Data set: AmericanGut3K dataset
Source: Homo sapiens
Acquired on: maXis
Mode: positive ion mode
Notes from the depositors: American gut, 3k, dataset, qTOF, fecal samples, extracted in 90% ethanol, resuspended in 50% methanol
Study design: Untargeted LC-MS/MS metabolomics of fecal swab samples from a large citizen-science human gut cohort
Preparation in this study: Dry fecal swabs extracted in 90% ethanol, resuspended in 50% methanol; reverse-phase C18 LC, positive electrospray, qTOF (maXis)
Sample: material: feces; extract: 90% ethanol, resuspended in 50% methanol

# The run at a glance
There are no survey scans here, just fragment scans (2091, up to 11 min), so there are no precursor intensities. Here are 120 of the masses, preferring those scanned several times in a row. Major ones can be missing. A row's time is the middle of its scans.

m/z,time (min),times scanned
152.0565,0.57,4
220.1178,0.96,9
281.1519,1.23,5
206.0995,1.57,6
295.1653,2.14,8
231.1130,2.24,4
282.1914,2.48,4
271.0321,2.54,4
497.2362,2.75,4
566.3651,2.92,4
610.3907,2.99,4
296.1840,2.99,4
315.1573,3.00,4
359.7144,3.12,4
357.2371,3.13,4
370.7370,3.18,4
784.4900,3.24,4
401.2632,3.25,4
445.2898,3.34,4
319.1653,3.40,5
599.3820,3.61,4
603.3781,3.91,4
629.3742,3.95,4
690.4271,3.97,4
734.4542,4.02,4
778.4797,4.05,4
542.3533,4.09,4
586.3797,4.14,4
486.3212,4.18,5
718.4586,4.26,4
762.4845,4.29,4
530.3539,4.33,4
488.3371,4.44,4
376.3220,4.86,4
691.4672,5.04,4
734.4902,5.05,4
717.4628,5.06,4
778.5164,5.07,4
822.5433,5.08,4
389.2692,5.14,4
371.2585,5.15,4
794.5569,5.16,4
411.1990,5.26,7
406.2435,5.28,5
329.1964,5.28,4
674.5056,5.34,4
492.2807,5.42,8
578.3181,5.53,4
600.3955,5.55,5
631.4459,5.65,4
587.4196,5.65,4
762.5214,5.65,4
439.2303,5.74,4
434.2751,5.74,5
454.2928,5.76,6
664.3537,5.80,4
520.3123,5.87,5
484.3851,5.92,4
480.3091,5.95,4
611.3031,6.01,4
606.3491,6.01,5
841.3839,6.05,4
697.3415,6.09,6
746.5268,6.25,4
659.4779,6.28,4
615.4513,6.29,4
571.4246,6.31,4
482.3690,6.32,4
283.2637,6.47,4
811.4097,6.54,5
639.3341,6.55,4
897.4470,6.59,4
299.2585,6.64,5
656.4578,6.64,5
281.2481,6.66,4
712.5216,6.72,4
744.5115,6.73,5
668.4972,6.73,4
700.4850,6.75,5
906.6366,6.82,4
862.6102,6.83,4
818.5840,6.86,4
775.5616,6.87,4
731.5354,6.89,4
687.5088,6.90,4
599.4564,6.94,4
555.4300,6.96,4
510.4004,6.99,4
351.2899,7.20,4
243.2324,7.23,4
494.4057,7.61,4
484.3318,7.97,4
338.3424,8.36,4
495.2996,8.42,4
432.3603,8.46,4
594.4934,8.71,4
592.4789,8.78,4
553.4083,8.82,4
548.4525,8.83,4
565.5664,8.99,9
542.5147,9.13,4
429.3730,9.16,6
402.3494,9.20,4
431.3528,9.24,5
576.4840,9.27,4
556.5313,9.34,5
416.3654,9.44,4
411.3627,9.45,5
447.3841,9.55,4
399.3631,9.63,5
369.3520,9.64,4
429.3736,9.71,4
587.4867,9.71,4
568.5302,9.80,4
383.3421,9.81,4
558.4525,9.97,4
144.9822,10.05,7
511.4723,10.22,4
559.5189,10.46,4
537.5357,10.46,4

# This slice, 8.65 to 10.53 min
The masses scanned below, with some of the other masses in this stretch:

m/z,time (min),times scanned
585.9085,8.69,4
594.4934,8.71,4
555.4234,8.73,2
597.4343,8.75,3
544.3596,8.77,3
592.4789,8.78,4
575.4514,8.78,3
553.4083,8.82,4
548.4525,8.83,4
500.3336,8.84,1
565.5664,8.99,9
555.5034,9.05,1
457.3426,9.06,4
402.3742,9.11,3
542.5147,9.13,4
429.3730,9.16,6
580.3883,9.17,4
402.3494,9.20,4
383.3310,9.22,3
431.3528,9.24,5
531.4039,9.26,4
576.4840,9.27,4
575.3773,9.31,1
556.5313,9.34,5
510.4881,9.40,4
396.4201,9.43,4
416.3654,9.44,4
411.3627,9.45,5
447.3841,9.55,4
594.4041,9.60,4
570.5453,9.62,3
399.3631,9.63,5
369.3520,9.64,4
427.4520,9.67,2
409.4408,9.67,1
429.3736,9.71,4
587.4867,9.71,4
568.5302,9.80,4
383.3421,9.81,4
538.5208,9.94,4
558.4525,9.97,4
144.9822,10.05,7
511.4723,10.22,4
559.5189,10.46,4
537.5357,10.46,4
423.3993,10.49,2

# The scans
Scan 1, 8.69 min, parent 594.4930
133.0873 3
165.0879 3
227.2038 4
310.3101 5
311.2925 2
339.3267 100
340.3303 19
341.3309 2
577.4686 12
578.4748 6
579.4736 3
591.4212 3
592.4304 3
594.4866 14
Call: Ion C32H68NO8+, likely [M+NH4]+ of C32H64O8; structure open. Some main peaks are unassigned, so the spectrum may be mixed.

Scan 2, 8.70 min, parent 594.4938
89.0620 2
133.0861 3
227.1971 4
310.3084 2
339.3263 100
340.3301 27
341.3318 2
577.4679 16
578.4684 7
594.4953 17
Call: Ion C32H68NO8+, likely [M+NH4]+ of C32H64O8; structure open. Some main peaks are unassigned, so the spectrum may be mixed.

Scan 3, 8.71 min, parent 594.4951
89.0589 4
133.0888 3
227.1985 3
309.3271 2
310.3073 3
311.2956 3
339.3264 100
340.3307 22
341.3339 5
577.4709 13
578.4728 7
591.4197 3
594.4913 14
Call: Ion C32H68NO8+, likely [M+NH4]+ of C32H64O8; structure open. Some main peaks are unassigned, so the spectrum may be mixed.

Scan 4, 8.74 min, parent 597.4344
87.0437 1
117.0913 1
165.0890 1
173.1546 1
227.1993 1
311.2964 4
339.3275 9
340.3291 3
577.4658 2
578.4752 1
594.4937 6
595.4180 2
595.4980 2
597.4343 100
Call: Ion formula probably C32H62NaO8+. This ion alone may not settle the call.

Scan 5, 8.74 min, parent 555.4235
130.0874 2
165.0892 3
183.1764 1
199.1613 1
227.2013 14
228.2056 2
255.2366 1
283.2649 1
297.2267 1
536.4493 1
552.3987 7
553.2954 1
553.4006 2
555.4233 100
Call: Ion formula probably C30H60NaO7+.
Peak assignments: 555.4233 C30H60NaO7+ precursor | 227.2013 C14H27O2+ | 165.0892 C8H14NaO2+

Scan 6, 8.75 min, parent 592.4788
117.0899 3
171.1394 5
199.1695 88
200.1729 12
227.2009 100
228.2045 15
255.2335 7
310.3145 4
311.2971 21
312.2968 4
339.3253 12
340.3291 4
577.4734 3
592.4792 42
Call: Ion formula probably C32H66NO8+. This ion alone may not settle the call.
Peak assignments: 592.4792 C32H66NO8+ precursor | 339.3253 C22H43O2+ | 227.2009 C14H27O2+ | 199.1695 C12H23O2+

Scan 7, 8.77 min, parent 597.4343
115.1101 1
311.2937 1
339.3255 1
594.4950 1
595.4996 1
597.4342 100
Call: Ion formula probably C32H62NaO8+. This ion alone may not settle the call.

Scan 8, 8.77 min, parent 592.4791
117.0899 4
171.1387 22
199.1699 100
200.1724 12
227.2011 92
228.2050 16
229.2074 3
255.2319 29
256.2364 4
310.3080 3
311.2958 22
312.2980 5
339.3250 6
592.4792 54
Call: Ion formula probably C32H66NO8+. This ion alone may not settle the call.
Peak assignments: 592.4792 C32H66NO8+ precursor | 339.3250 C22H43O2+ | 311.2958 C20H39O2+ | 255.2319 C16H31O2+ | 227.2011 C14H27O2+ | 199.1699 C12H23O2+ | 117.0899 C6H13O2+

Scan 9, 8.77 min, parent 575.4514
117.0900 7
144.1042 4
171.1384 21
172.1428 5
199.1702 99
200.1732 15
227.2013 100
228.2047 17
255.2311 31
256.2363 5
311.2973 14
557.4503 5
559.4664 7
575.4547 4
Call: Ion formula C32H63O8+; adduct and structure open. This scan alone may not settle the call.
Peak assignments: 575.4547 C32H63O8+ precursor | 255.2311 C16H31O2+ | 227.2013 C14H27O2+ | 171.1384 C10H19O2+ | 117.0900 C6H13O2+
Possible structures for C32H62O8 [M+H]+ (probability): CCCCCCCCCCCC(=O)OCCOCCOCCOCCOCCOC(=O)CCCCCCCCC (0.10) | not listed (0.90)

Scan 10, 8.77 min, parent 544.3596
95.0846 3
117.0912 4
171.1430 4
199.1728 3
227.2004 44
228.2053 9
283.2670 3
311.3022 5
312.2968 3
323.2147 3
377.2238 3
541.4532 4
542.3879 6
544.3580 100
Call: By mass alone: 117.0912 C6H13O2+, 95.0846 C7H11+.

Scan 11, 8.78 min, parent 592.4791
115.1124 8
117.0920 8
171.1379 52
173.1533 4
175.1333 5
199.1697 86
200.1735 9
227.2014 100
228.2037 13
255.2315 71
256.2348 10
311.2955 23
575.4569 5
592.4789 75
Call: Ion formula probably C32H66NO8+. This ion alone may not settle the call.
Peak assignments: 592.4789 C32H66NO8+ precursor | 311.2955 C20H39O2+ | 255.2315 C16H31O2+ | 227.2014 C14H27O2+ | 199.1697 C12H23O2+ | 175.1333 C9H19O3+ | 173.1533 C10H21O2+ | 171.1379 C10H19O2+ | 115.1124 C7H15O+

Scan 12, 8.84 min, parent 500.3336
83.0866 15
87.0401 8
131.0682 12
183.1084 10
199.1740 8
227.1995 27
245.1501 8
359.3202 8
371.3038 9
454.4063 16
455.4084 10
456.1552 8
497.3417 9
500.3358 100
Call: Not annotated.

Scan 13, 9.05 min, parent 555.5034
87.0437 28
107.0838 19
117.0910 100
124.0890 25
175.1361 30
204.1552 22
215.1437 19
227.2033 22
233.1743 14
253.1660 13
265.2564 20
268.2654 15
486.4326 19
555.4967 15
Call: By mass alone: 117.0910 C6H13O2+, 87.0437 C4H7O2+.

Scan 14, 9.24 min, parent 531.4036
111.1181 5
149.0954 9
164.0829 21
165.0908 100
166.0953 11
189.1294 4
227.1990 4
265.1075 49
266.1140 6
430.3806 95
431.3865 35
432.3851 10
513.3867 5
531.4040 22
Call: C33H54O5, [M+H]+: vitamin e succinate or an isomer (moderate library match). Cc1c(C)c2c(c(C)c1OC(=O)CCC(=O)O)CCC(C)(CCCC(C)CCCC(C)CCCC(C)C)O2 Chain isomers are possible. (Lipids and lipid-like molecules / Prenol lipids).
Peak assignments: 531.4040 C33H55O5+ precursor | 430.3806 C29H50O2+• | 265.1075 C14H17O5+ | 165.0908 C10H13O2+ | 164.0829 C10H12O2+• | 149.0954 C10H13O+

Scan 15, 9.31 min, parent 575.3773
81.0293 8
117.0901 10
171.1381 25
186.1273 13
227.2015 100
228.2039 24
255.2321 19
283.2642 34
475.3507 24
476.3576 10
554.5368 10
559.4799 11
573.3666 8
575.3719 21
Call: Ion formula probably C28H56NaO10+.
Peak assignments: 283.2642 C18H35O2+ | 255.2321 C16H31O2+ | 227.2015 C14H27O2+ | 171.1381 C10H19O2+ | 117.0901 C6H13O2+
Possible structures for C28H56O10 [M+Na]+ (probability): CCCCCCCCCCCC(=O)OCCOCCOCCOCCOCCOCCOCCOCCO (0.48) | not listed (0.52)

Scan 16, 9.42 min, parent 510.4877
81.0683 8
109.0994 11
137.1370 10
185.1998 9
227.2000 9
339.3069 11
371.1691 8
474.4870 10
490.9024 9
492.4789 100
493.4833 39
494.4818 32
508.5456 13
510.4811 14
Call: Ion formula C32H64NO3+; adduct and structure open.
Peak assignments: 510.4811 C32H64NO3+ precursor | 492.4789 C32H62NO2+ (loss of H2O) | 227.2000 C14H27O2+

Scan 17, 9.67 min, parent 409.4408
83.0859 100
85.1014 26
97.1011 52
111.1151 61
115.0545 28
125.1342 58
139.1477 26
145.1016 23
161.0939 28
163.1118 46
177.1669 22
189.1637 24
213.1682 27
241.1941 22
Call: By mass alone: 163.1118 C11H15O+, 145.1016 C11H13+, 139.1477 C10H19+, 115.0545 C9H7+, 97.1011 C7H13+, 85.1014 C6H13+, 83.0859 C6H11+.

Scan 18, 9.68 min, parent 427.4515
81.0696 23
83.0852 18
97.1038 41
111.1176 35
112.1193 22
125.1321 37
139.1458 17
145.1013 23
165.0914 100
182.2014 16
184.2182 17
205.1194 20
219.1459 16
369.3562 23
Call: By mass alone: 145.1013 C11H13+, 125.1321 C9H17+, 111.1176 C8H15+, 83.0852 C6H11+, 81.0696 C6H9+.

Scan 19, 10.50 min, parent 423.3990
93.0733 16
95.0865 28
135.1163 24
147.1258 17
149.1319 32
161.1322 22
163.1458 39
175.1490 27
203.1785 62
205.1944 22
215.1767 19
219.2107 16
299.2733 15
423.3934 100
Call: By mass alone: 161.1322 C12H17+, 149.1319 C11H17+, 135.1163 C10H15+.

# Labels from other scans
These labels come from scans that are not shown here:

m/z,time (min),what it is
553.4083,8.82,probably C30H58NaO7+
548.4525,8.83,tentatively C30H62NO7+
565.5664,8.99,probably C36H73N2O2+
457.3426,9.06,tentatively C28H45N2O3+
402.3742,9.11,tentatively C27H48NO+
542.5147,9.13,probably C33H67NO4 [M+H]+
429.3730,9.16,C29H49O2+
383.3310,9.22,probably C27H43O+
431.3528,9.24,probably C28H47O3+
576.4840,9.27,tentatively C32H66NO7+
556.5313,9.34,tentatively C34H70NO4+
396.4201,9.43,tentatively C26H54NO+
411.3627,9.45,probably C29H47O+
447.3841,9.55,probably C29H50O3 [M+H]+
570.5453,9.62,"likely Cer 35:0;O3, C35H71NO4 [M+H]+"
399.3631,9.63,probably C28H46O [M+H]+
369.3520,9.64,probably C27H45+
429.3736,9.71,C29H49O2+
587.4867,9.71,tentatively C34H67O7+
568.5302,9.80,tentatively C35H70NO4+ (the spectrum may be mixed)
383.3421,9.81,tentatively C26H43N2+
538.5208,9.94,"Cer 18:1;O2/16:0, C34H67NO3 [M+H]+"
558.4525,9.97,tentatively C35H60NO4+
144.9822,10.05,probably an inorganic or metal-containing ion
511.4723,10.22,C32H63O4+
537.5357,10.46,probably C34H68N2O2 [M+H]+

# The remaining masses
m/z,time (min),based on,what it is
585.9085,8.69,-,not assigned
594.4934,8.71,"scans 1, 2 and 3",probably C32H64O8 [M+NH4]+ (the spectrum may be mixed)
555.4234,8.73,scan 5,tentatively C30H60NaO7+
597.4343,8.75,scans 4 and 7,tentatively C32H62NaO8+
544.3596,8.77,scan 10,not assigned
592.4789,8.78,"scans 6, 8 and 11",tentatively C32H66NO8+
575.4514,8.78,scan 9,probably C32H63O8+
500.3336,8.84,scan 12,not assigned
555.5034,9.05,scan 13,not assigned
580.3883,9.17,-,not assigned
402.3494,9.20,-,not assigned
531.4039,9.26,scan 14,"tentatively vitamin e succinate or an isomer, C33H54O5 [M+H]+"
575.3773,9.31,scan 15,tentatively C28H56NaO10+
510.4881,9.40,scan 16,C32H64NO3+
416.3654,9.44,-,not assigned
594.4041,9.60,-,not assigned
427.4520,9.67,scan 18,not assigned
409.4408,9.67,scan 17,not assigned
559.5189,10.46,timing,probably [M+Na]+ of the molecule that gives 537.5357 (C34H68N2O2)
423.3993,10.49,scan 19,not assigned

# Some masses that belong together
- At 10.46 min, 2 masses probably come from one molecule, C34H68N2O2: 537.5357 [M+H]+ and 559.5189 [M+Na]+.